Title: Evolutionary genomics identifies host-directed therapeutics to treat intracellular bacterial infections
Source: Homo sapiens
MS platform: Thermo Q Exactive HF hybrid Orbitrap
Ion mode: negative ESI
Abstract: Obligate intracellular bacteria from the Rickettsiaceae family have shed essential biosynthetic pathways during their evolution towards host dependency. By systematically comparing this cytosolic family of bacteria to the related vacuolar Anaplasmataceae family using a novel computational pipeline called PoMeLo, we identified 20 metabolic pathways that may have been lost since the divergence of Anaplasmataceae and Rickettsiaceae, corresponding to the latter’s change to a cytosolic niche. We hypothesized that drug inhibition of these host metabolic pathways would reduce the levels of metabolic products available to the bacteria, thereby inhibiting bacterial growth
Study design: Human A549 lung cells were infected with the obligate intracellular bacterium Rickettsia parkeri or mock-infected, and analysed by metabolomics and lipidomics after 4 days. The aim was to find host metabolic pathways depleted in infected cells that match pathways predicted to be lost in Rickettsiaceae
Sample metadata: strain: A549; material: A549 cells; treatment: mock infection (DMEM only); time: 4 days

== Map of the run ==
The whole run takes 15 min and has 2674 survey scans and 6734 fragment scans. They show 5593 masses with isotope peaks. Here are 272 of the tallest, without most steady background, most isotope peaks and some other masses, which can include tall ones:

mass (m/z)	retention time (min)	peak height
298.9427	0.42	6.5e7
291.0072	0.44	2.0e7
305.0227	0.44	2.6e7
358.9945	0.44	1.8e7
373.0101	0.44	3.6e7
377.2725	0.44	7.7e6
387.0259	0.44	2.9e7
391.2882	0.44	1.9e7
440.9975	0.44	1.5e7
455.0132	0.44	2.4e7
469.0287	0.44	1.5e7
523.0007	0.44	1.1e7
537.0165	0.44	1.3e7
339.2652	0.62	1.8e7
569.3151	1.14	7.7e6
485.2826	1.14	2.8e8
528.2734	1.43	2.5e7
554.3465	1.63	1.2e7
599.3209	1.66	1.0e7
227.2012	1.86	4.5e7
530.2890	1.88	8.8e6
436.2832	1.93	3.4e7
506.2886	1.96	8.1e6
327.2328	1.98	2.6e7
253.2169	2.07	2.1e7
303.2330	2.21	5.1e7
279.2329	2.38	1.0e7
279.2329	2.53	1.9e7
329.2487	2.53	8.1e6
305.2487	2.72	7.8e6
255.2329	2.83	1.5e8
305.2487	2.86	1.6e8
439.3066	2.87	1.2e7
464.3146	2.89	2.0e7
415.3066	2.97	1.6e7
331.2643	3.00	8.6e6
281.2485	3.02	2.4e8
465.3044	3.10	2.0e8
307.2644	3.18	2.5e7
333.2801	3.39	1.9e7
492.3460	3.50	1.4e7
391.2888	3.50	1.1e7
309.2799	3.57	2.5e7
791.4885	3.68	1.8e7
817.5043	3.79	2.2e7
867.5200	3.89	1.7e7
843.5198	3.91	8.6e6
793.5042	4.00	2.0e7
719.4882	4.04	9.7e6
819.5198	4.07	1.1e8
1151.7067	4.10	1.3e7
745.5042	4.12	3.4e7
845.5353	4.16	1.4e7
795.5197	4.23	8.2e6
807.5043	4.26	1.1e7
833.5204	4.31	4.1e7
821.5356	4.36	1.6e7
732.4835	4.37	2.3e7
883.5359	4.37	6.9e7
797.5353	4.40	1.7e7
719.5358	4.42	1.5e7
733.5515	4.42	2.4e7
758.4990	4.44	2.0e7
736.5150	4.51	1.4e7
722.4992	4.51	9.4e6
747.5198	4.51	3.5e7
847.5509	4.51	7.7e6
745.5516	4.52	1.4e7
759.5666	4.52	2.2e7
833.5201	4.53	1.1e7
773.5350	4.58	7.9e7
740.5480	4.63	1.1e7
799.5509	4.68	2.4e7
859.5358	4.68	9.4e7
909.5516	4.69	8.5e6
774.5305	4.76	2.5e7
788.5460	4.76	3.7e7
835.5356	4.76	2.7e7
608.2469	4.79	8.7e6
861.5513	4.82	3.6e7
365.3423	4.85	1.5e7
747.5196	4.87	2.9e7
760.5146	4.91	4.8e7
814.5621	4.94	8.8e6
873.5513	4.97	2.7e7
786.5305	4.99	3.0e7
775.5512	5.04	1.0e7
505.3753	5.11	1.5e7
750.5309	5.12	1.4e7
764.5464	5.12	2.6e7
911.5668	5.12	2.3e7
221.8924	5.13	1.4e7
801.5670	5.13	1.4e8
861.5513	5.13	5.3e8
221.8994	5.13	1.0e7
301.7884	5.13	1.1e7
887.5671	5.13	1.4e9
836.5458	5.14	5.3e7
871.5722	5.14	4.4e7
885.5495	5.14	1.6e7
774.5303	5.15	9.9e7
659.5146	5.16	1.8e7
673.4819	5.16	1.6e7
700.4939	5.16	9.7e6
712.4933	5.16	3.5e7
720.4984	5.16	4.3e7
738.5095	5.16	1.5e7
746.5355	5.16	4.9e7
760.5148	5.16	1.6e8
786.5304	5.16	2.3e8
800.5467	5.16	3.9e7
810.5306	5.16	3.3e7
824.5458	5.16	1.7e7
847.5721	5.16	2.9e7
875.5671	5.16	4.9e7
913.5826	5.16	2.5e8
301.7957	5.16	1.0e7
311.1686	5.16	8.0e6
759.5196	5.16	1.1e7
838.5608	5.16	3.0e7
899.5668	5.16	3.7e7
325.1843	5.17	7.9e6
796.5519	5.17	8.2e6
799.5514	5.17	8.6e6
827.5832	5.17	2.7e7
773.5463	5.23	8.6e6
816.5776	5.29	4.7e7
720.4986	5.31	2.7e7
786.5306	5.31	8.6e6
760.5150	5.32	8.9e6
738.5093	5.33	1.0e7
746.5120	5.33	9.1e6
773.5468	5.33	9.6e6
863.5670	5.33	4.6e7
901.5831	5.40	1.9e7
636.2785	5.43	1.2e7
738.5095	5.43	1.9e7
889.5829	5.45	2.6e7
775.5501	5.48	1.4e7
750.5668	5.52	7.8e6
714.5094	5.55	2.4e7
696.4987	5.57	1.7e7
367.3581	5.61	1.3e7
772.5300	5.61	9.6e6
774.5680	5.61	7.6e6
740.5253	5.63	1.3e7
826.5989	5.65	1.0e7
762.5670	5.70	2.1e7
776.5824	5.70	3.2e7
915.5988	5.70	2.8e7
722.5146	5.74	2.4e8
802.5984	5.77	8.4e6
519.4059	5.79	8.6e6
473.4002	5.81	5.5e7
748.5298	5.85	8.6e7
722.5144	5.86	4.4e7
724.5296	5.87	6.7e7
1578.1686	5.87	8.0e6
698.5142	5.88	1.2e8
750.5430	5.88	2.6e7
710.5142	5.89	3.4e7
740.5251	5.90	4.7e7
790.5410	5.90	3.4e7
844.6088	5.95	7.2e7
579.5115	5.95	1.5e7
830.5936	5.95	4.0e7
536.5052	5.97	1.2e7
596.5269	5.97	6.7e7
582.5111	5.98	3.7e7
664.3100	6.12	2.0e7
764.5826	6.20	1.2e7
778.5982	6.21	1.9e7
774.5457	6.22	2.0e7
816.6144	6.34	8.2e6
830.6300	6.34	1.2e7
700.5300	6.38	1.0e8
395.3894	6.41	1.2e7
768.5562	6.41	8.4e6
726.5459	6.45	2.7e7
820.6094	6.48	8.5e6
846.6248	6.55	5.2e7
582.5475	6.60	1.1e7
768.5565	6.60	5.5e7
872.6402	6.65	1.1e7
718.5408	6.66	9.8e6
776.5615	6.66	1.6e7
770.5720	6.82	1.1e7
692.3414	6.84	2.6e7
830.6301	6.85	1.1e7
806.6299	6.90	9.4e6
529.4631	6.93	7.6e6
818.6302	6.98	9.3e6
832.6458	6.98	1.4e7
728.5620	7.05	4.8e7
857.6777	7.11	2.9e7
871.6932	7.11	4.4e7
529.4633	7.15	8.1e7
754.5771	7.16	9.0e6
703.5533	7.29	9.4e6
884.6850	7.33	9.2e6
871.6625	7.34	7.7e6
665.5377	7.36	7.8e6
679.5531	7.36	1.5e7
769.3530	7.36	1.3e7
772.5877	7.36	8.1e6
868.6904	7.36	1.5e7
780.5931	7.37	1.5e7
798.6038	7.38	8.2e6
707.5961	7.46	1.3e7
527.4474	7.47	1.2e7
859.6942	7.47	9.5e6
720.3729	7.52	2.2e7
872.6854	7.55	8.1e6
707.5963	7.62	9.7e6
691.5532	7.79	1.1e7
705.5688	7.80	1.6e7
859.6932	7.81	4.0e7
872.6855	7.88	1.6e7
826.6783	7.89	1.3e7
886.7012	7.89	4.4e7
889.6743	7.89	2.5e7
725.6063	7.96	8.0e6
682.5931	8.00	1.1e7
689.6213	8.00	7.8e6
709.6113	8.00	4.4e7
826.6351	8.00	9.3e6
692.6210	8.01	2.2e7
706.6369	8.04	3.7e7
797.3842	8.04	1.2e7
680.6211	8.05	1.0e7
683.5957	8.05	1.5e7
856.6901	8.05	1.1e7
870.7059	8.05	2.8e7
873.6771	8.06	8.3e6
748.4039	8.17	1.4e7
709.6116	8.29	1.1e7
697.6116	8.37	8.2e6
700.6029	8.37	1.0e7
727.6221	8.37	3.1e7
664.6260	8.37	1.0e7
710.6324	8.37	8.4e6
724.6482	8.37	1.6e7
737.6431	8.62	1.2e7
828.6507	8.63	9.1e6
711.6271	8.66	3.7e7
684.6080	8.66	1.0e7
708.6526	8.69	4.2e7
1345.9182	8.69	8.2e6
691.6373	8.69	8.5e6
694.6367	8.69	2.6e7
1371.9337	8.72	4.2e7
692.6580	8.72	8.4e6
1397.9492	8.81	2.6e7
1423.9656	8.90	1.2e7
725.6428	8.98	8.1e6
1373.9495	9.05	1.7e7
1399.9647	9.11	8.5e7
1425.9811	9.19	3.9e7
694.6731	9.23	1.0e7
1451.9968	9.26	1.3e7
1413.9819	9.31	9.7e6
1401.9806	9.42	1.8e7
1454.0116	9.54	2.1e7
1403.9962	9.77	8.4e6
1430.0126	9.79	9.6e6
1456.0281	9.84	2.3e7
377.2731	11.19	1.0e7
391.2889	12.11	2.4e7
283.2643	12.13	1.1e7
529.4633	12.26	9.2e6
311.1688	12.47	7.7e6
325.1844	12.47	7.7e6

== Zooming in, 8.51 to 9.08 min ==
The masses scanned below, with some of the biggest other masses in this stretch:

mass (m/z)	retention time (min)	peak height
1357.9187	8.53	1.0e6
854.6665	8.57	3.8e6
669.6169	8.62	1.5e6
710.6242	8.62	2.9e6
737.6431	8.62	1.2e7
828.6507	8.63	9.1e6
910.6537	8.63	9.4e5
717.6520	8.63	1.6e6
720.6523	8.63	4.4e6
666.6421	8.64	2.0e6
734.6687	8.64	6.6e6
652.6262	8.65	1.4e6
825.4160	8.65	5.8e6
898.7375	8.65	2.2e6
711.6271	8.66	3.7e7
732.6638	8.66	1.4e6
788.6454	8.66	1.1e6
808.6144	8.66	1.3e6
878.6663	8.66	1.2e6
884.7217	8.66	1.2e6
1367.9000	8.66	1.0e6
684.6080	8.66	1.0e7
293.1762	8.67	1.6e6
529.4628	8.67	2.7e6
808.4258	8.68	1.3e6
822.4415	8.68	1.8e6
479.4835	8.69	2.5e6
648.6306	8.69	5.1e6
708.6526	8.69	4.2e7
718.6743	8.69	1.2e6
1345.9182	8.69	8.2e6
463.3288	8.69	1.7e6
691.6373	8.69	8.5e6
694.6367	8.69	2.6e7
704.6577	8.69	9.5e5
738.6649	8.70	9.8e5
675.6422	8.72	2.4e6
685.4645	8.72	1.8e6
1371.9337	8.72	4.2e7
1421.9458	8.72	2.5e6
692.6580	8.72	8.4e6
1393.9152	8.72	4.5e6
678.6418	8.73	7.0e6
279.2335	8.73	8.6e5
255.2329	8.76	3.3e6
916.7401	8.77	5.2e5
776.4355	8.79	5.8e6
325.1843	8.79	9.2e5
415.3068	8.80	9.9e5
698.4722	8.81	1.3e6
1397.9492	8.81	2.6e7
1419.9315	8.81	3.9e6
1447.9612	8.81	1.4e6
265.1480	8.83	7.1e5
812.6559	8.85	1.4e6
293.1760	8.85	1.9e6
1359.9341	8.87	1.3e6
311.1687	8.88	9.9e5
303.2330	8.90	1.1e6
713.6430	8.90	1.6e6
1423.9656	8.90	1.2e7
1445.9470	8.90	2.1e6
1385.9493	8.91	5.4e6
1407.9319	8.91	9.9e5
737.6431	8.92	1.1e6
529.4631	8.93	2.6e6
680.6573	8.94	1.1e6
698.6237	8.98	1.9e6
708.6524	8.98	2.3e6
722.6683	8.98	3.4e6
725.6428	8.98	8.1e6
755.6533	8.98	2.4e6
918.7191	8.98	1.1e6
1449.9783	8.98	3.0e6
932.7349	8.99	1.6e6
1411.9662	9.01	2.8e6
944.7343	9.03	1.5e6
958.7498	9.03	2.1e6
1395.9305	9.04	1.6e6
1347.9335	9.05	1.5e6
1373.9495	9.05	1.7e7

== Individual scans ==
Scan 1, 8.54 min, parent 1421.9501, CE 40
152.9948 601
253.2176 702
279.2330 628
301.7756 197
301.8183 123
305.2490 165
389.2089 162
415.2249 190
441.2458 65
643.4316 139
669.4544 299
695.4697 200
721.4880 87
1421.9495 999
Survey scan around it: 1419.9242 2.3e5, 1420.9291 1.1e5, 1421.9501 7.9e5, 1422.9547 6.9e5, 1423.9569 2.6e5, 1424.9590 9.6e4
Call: Tentative composition C79H139O17P2-. Confidence 0.80. Likely class: Glycerophospholipids.
Peak assignments: 1421.9495 = C79H139O17P2- (precursor); 415.2249 = C21H36O6P-; 389.2089 = C19H34O6P-; 305.2490 = C20H33O2-; 279.2330 = C18H31O2-; 253.2176 = C16H29O2-; 152.9948 = C3H6O5P-

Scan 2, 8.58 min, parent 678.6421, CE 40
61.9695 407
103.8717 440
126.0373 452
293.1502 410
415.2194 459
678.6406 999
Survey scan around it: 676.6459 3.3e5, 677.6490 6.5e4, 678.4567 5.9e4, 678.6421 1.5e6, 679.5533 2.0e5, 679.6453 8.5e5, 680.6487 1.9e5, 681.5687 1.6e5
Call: Tentative composition C43H84NO4-. A better scan would help confirm this. Some main peaks are unassigned, so the spectrum may be mixed.

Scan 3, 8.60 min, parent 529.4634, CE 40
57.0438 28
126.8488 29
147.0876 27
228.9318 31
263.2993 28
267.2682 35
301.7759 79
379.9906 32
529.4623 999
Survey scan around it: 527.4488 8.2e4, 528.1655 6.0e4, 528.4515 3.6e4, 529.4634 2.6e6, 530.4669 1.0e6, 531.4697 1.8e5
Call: Tentative composition C35H61O3-. A better scan would help confirm this.

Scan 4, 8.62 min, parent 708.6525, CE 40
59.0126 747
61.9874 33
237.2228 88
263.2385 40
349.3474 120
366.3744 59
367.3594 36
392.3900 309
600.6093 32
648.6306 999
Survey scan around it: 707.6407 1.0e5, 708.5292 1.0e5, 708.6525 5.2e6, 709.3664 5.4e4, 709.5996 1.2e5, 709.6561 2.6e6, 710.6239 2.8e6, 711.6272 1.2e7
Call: Composition C44H86NO5-; not identified further. Confidence 1.00. Likely class: Sphingolipids.
Peak assignments: 648.6306 = C42H82NO3-; 392.3900 = C26H50NO-; 366.3744 = C24H48NO-; 349.3474 = C24H45O-; 263.2385 = C18H31O-; 237.2228 = C16H29O-

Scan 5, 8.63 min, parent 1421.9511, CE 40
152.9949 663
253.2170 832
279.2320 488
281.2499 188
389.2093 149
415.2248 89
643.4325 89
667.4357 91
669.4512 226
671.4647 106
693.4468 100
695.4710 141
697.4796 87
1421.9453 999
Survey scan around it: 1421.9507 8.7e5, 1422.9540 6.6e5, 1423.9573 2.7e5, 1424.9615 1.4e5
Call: Tentative composition C79H139O17P2-. Confidence 0.80. Likely class: Glycerophospholipids.
Peak assignments: 1421.9453 = C79H139O17P2- (precursor); 415.2248 = C21H36O6P-; 389.2093 = C19H34O6P-; 279.2320 = C18H31O2-; 253.2170 = C16H29O2-; 152.9949 = C3H6O5P-

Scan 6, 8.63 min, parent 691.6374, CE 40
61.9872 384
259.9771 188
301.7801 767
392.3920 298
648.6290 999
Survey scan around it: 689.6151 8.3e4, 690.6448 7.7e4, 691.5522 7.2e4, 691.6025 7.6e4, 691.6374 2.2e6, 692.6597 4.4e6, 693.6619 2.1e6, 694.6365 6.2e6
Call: Likely inorganic or metal-containing ion. A better scan would help confirm this. Confidence 0.78.

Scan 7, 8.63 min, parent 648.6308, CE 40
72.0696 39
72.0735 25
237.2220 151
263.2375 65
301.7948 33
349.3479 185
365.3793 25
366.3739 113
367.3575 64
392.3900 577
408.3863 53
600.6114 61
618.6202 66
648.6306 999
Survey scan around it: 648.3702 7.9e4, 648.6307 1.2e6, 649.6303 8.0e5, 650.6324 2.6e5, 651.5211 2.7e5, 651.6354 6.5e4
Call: Appears at about the same time as scan 4, and the two masses fit one molecule, C42H83NO3, as [M+CH3COO]- there and [M-H]- here. C42H83NO3, [M-H]-: Cer 42:1;O2 or an isomer (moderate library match). Belongs to ceramide.
Peak assignments: 648.6306 = C42H82NO3- (precursor); 392.3900 = C26H50NO-; 367.3575 = C24H47O2-; 366.3739 = C24H48NO-; 349.3479 = C24H45O-; 263.2375 = C18H31O-; 237.2220 = C16H29O-

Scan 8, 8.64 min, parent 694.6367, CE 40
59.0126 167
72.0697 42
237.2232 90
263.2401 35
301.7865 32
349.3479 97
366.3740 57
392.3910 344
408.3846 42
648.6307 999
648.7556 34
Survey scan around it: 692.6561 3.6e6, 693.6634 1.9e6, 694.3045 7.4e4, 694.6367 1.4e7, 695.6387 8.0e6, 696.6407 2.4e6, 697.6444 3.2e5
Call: Comes out with scan 7, and together they fit one molecule, C42H83NO3, as [M-H]- there and [M+HCOO]- here. The ion is then C43H84NO5-.
Peak assignments: 648.6307 = C42H82NO3-; 408.3846 = C26H50NO2-; 366.3740 = C24H48NO-; 349.3479 = C24H45O-

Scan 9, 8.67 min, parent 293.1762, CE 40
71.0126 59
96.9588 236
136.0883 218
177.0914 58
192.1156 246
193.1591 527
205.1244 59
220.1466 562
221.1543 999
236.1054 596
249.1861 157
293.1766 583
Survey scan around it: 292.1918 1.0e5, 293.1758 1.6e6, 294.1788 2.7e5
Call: The ion is best explained as C17H25O4-.
Peak assignments: 293.1766 = C17H25O4- (precursor); 249.1861 = C16H25O2-; 236.1054 = C13H16O4-•; 221.1543 = C14H21O2-; 220.1466 = C14H20O2-•; 193.1591 = C13H21O-; 192.1156 = C12H16O2-•; 177.0914 = C11H13O2-; 136.0883 = C9H12O-•

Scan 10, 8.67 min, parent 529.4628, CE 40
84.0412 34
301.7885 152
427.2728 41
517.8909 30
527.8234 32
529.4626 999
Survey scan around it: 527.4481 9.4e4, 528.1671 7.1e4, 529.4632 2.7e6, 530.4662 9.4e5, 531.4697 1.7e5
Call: Tentative composition C35H61O3-. A better scan would help confirm this.

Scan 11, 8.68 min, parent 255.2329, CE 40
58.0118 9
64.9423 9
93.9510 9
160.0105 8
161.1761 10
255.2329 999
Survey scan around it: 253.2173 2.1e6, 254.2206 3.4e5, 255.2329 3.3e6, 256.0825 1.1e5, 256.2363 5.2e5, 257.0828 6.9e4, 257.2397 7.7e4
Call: Tentative composition C16H31O2-. A better scan would help confirm this.

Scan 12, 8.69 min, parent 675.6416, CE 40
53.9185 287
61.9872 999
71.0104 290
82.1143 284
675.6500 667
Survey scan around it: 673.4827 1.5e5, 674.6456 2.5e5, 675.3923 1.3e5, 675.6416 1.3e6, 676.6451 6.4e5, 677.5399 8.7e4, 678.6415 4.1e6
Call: Likely inorganic or metal-containing ion. A better scan would help confirm this. Confidence 0.78.

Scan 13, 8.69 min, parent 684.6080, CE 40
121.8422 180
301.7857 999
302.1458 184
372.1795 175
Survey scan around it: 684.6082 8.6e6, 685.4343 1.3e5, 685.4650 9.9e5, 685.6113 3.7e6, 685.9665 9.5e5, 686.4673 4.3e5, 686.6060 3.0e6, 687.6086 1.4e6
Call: Elutes with scan 7, and the two masses fit one molecule, C42H83NO3, as [M-H]- there and [M+Cl]- here. Going by this scan only: Likely inorganic or metal-containing ion. Confidence 0.65.

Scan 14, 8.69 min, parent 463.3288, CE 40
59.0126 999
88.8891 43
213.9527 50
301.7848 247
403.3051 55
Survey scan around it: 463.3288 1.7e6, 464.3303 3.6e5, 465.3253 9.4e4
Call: Tentative composition C24H47O8-. A better scan would help confirm this.

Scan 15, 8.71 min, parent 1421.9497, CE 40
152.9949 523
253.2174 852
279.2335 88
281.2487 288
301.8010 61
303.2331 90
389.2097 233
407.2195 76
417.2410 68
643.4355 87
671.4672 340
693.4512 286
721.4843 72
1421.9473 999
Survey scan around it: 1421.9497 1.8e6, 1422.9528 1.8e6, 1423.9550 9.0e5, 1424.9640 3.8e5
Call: Tentative composition C79H139O17P2-. Confidence 0.79. Likely class: Glycerophospholipids. A better scan would help confirm this.
Peak assignments: 1421.9473 = C79H139O17P2- (precursor); 417.2410 = C21H38O6P-; 407.2195 = C19H36O7P-; 389.2097 = C19H34O6P-; 303.2331 = C20H31O2-; 281.2487 = C18H33O2-; 279.2335 = C18H31O2-; 253.2174 = C16H29O2-; 152.9949 = C3H6O5P-

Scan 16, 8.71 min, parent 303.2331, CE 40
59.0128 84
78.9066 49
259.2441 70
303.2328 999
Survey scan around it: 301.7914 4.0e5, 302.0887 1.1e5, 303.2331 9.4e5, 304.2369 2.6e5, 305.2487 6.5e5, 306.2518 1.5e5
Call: C20H31O2-; most likely C20H32O2 as [M-H]-. No structure assigned.

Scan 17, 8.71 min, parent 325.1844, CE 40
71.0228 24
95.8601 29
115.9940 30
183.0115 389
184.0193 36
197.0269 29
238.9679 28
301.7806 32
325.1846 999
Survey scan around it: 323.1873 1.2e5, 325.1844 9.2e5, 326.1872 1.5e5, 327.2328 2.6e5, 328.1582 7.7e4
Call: C18H29O3S-; most likely C18H30O3S as [M-H]-. No structure assigned. Confidence 0.95. Likely class: Benzene and substituted derivatives.
Structure candidates for C18H30O3S [M-H]-, most likely first: 4-dodecan-6-ylbenzenesulfonic acid, CCCCCCC(CCCCC)c1ccc(S(=O)(=O)O)cc1 (24%); 4-dodecan-3-ylbenzenesulfonic acid, CCCCCCCCCC(CC)c1ccc(S(=O)(=O)O)cc1 (13%); 4-dodecan-5-ylbenzenesulfonic acid, CCCCCCCC(CCCC)c1ccc(S(=O)(=O)O)cc1 (11%); Dodecylbenzenesulfonic acid, CCCCCCCCCCCCc1ccc(S(=O)(=O)O)cc1 (5%); 4-dodecan-4-ylbenzenesulfonic acid, CCCCCCCCC(CCC)c1ccc(S(=O)(=O)O)cc1 (4%); not listed (43%)
Peak assignments: 325.1846 = C18H29O3S- (precursor); 197.0269 = C9H9O3S-; 183.0115 = C8H7O3S-

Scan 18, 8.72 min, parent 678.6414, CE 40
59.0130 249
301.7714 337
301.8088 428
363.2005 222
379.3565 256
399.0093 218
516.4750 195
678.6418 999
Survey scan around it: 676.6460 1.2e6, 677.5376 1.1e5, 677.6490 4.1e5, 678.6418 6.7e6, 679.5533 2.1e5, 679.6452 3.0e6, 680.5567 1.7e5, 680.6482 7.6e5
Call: Tentative composition C43H84NO4-. A better scan would help confirm this.

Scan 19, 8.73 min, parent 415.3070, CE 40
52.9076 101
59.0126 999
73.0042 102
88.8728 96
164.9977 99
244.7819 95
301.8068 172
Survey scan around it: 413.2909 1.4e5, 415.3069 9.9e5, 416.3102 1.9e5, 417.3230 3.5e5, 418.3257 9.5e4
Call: Tentative composition C23H43O6-. A better scan would help confirm this.

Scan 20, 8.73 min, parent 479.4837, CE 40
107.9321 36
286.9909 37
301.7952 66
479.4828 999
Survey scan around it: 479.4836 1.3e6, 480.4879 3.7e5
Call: Tentative composition C32H63O2-.

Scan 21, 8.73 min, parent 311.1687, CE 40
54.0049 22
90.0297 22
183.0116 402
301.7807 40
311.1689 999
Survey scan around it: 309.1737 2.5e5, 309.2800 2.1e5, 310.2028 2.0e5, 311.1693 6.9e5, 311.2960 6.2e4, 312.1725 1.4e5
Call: Tentative composition C17H27O3S-. Confidence 0.53.
Structure candidates for C17H28O3S [M-H]-, most likely first: 4-undecan-3-ylbenzenesulfonic acid, CCCCCCCCC(CC)c1ccc(S(=O)(=O)O)cc1 (12%); C11-LAS, CCCCCCC(CCCC)c1ccc(S(=O)(=O)O)cc1 (4%); not listed (84%)
Peak assignments: 311.1689 = C17H27O3S- (precursor); 183.0116 = C8H7O3S-

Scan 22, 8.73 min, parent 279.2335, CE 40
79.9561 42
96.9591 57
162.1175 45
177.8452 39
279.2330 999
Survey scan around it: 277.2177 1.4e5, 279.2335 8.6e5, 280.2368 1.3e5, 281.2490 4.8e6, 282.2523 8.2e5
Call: Tentative composition C18H31O2-. Possibly formed in the source.

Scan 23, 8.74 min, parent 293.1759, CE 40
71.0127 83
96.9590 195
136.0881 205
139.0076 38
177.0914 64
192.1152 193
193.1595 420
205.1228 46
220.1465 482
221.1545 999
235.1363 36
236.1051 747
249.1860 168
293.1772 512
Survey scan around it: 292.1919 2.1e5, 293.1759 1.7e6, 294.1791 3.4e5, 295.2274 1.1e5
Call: Level 4: C17H25O4-.
Peak assignments: 293.1772 = C17H25O4- (precursor); 249.1860 = C16H25O2-; 236.1051 = C13H16O4-•; 221.1545 = C14H21O2-; 220.1465 = C14H20O2-•; 205.1228 = C13H17O2-; 193.1595 = C13H21O-; 192.1152 = C12H16O2-•; 177.0914 = C11H13O2-

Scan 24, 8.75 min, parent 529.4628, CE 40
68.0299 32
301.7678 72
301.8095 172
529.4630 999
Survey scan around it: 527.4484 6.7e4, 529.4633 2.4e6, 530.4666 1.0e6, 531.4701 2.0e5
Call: Tentative composition C35H61O3-. A better scan would help confirm this.

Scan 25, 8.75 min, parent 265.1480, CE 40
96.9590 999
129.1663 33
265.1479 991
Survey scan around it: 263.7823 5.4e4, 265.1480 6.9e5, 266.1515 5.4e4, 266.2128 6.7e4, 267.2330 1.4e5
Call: Tentative composition C12H25O4S-. A better scan would help confirm this.

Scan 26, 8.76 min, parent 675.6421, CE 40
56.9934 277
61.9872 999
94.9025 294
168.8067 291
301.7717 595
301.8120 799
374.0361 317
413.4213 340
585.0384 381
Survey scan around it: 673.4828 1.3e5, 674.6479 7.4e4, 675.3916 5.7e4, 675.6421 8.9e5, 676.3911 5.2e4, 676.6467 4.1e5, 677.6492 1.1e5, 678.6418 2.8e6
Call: Likely inorganic or metal-containing ion. Confidence 0.65.

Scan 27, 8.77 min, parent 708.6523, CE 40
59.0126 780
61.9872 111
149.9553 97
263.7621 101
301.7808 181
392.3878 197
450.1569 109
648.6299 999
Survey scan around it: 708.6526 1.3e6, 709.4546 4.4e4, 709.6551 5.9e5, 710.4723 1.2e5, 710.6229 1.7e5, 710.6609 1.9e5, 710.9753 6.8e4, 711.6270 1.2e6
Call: Elutes with scan 7, and together they fit one molecule, C42H83NO3, as [M-H]- there and [M+CH3COO]- here. So this ion is probably C44H86NO5-.

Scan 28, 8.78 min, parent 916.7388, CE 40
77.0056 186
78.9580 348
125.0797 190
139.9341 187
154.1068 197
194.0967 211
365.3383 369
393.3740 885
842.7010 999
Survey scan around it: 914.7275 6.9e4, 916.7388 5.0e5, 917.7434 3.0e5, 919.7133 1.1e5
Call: Tentative composition C52H103NO9P-. Confidence 0.76.
Peak assignments: 842.7010 = C49H97NO7P-; 393.3740 = C26H49O2-; 194.0967 = C14H12N-; 78.9580 = O3P-

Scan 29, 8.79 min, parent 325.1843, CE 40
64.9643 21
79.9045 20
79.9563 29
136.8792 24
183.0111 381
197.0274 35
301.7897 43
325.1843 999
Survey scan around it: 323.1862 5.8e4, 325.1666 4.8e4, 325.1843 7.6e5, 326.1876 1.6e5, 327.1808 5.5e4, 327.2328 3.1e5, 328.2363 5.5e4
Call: C18H29O3S-; most likely C18H30O3S as [M-H]-. No structure assigned. Confidence 0.95. Likely class: Benzene and substituted derivatives.
Structure candidates for C18H30O3S [M-H]-, most likely first: 4-dodecan-3-ylbenzenesulfonic acid, CCCCCCCCCC(CC)c1ccc(S(=O)(=O)O)cc1 (14%); 4-dodecan-6-ylbenzenesulfonic acid, CCCCCCC(CCCCC)c1ccc(S(=O)(=O)O)cc1 (7%); 3-dodecan-3-ylbenzenesulfonic acid, CCCCCCCCCC(CC)c1cccc(S(=O)(=O)O)c1 (5%); 4-dodecan-2-ylbenzenesulfonic acid, CCCCCCCCCCC(C)c1ccc(S(=O)(=O)O)cc1 (5%); not listed (69%)
Peak assignments: 325.1843 = C18H29O3S- (precursor); 197.0274 = C9H9O3S-; 183.0111 = C8H7O3S-

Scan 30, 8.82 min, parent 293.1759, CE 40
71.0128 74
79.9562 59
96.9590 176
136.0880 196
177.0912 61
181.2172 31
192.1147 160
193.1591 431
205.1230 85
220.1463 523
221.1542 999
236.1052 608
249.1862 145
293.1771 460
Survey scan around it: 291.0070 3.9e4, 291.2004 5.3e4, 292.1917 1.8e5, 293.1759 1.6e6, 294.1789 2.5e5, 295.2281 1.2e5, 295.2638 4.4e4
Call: Precursor ion composition C17H25O4-; no structure assigned.
Peak assignments: 293.1771 = C17H25O4- (precursor); 249.1862 = C16H25O2-; 236.1052 = C13H16O4-•; 221.1542 = C14H21O2-; 220.1463 = C14H20O2-•; 205.1230 = C13H17O2-; 193.1591 = C13H21O-; 192.1147 = C12H16O2-•; 177.0912 = C11H13O2-

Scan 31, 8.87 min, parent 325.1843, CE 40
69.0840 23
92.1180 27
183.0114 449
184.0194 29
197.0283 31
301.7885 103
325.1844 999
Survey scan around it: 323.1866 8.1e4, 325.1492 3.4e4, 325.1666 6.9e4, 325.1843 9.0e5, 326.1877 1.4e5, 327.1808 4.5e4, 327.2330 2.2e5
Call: C18H29O3S-; most likely C18H30O3S as [M-H]-. No structure assigned. Confidence 0.95. Likely class: Benzene and substituted derivatives.
Structure candidates for C18H30O3S [M-H]-, most likely first: 4-dodecan-6-ylbenzenesulfonic acid, CCCCCCC(CCCCC)c1ccc(S(=O)(=O)O)cc1 (24%); 4-dodecan-3-ylbenzenesulfonic acid, CCCCCCCCCC(CC)c1ccc(S(=O)(=O)O)cc1 (13%); 4-dodecan-5-ylbenzenesulfonic acid, CCCCCCCC(CCCC)c1ccc(S(=O)(=O)O)cc1 (11%); Dodecylbenzenesulfonic acid, CCCCCCCCCCCCc1ccc(S(=O)(=O)O)cc1 (5%); 4-dodecan-4-ylbenzenesulfonic acid, CCCCCCCCC(CCC)c1ccc(S(=O)(=O)O)cc1 (4%); not listed (43%)
Peak assignments: 325.1844 = C18H29O3S- (precursor); 197.0283 = C9H9O3S-; 183.0114 = C8H7O3S-

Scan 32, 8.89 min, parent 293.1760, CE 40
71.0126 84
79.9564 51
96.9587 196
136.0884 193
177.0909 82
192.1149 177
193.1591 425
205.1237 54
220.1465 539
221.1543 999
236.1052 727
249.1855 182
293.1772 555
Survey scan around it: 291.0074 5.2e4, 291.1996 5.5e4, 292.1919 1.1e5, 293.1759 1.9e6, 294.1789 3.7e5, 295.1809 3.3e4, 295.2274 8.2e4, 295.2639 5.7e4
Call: Level 4: C17H25O4-.
Peak assignments: 293.1772 = C17H25O4- (precursor); 249.1855 = C16H25O2-; 236.1052 = C13H16O4-•; 221.1543 = C14H21O2-; 220.1465 = C14H20O2-•; 205.1237 = C13H17O2-; 193.1591 = C13H21O-; 192.1149 = C12H16O2-•; 136.0884 = C9H12O-•

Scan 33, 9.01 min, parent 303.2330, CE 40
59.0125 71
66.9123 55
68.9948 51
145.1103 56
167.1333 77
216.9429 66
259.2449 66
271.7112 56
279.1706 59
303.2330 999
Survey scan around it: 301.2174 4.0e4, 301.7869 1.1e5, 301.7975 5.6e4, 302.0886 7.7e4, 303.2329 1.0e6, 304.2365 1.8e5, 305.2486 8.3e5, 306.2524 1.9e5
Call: Composition C20H31O2-; not identified further. A better scan would help confirm this.

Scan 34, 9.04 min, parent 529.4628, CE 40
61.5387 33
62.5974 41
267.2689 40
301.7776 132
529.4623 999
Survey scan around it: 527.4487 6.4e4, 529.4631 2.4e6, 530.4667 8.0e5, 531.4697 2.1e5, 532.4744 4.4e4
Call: Tentative composition C35H61O3-. A better scan would help confirm this.

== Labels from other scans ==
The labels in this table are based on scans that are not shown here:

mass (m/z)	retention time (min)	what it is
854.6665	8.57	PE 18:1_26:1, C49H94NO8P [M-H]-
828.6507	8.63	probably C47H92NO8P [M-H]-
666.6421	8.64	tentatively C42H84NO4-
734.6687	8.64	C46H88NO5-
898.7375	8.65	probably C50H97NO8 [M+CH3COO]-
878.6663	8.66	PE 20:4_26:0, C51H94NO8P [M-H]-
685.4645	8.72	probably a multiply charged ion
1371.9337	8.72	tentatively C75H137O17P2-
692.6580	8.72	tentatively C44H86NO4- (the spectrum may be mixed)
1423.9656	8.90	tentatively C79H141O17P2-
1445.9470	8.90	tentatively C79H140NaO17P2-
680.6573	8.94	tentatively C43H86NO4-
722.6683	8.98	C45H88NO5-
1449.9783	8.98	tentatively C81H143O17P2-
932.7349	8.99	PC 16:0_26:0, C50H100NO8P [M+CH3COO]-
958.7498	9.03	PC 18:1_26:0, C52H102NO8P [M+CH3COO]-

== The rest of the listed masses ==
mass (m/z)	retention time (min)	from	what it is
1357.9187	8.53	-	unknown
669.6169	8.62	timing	probably [M+NO3]- of the molecule that gives 666.6421 (tentatively C40H81NO2)
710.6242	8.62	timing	probably [M+Cl]- of the molecule that gives 734.6687 (C44H85NO3)
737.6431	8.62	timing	probably [M+NO3]- of the molecule that gives 734.6687 (C44H85NO3)
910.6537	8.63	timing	probably [M-H+CH3COONa]- of the molecule that gives 828.6507 (C47H92NO8P)
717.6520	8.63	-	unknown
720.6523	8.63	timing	probably [M+HCOO]- of the molecule that gives 734.6687 (C44H85NO3)
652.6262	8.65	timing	probably [M+HCOO]- of the molecule that gives 666.6421 (tentatively C40H81NO2)
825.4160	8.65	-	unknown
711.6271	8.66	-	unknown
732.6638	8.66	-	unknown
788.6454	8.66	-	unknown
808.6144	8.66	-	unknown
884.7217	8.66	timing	probably [M+HCOO]- of the molecule that gives 898.7375 (C50H97NO8)
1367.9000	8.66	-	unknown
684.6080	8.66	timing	probably [M+Cl]- of the molecule that gives 648.6306 (tentatively Cer 42:1;O2 or an isomer)
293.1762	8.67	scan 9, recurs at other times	C17H25O4- (perhaps background, or a peak's tail)
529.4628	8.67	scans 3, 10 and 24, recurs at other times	tentatively C35H61O3- (perhaps background, or a peak's tail)
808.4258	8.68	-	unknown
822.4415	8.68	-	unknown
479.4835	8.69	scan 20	tentatively C32H63O2-
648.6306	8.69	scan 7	tentatively Cer 42:1;O2 or an isomer, C42H83NO3 [M-H]-
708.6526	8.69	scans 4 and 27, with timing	probably [M+CH3COO]- of the molecule that gives 648.6306 (tentatively Cer 42:1;O2 or an isomer)
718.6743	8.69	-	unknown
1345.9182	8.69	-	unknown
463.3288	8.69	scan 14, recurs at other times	tentatively C24H47O8- (perhaps background, or a peak's tail)
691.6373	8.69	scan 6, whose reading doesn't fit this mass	unknown
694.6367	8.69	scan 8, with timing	probably [M+HCOO]- of the molecule that gives 648.6306 (tentatively Cer 42:1;O2 or an isomer)
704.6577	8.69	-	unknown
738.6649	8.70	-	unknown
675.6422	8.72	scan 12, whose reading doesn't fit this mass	unknown
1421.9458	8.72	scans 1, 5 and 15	tentatively C79H139O17P2-
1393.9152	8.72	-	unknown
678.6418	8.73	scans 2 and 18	tentatively C43H84NO4- (the spectrum may be mixed)
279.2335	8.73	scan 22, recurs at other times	tentatively C18H31O2- (perhaps background, or a peak's tail)
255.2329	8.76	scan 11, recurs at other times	tentatively C16H31O2- (perhaps background, or a peak's tail)
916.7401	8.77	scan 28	tentatively C52H103NO9P-
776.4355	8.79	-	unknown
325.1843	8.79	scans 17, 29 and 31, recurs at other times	probably C18H30O3S [M-H]- (perhaps background, or a peak's tail)
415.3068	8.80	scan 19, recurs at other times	tentatively C23H43O6- (perhaps background, or a peak's tail)
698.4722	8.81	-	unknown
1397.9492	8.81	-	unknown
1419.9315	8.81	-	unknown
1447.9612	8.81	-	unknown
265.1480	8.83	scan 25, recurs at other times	tentatively C12H25O4S- (perhaps background, or a peak's tail)
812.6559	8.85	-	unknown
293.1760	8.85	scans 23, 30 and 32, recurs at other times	C17H25O4- (perhaps background, or a peak's tail)
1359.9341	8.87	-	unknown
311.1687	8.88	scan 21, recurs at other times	tentatively C17H27O3S- (perhaps background, or a peak's tail)
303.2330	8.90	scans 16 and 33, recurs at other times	probably C20H32O2 [M-H]- (perhaps background, or a peak's tail)
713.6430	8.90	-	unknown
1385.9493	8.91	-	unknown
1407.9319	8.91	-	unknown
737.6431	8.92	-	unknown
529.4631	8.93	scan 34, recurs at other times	tentatively C35H61O3- (perhaps background, or a peak's tail)
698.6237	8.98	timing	probably [M+Cl]- of the molecule that gives 722.6683 (C43H85NO3)
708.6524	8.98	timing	probably [M+HCOO]- of the molecule that gives 722.6683 (C43H85NO3)
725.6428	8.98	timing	probably [M+NO3]- of the molecule that gives 722.6683 (C43H85NO3)
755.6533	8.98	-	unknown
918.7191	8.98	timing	probably [M+HCOO]- of the molecule that gives 932.7349 (PC 16:0_26:0)
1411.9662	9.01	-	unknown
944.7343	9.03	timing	probably [M+HCOO]- of the molecule that gives 958.7498 (PC 18:1_26:0)
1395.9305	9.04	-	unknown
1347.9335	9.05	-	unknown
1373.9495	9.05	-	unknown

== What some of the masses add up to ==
- At 8.63 min, 2 masses probably come from one molecule, C47H92NO8P: 828.6507 [M-H]- and 910.6537 [M-H+CH3COONa]-.
- At 8.64 min, 4 masses probably come from one molecule, C44H85NO3: 734.6687 [M+CH3COO]-, 720.6523 [M+HCOO]-, 710.6242 [M+Cl]- and 737.6431 [M+NO3]-.
- At 8.64 min, 3 masses probably come from one molecule, C40H81NO2: 666.6421 [M+CH3COO]-, 652.6262 [M+HCOO]- and 669.6169 [M+NO3]-.
- At 8.65 min, 2 masses probably come from one molecule, C50H97NO8: 898.7375 [M+CH3COO]- and 884.7217 [M+HCOO]-.
- At 8.69 min, 4 masses probably come from one molecule, tentatively Cer 42:1;O2 or an isomer (C42H83NO3): 648.6306 [M-H]-, 694.6367 [M+HCOO]-, 708.6526 [M+CH3COO]- and 684.6080 [M+Cl]-.
- At 8.98 min, 4 masses probably come from one molecule, C43H85NO3: 722.6683 [M+CH3COO]-, 708.6524 [M+HCOO]-, 698.6237 [M+Cl]- and 725.6428 [M+NO3]-.
- At 8.99 min, 2 masses probably come from one molecule, PC 16:0_26:0 (C50H100NO8P): 932.7349 [M+CH3COO]- and 918.7191 [M+HCOO]-.
- At 9.03 min, 2 masses probably come from one molecule, PC 18:1_26:0 (C52H102NO8P): 958.7498 [M+CH3COO]- and 944.7343 [M+HCOO]-.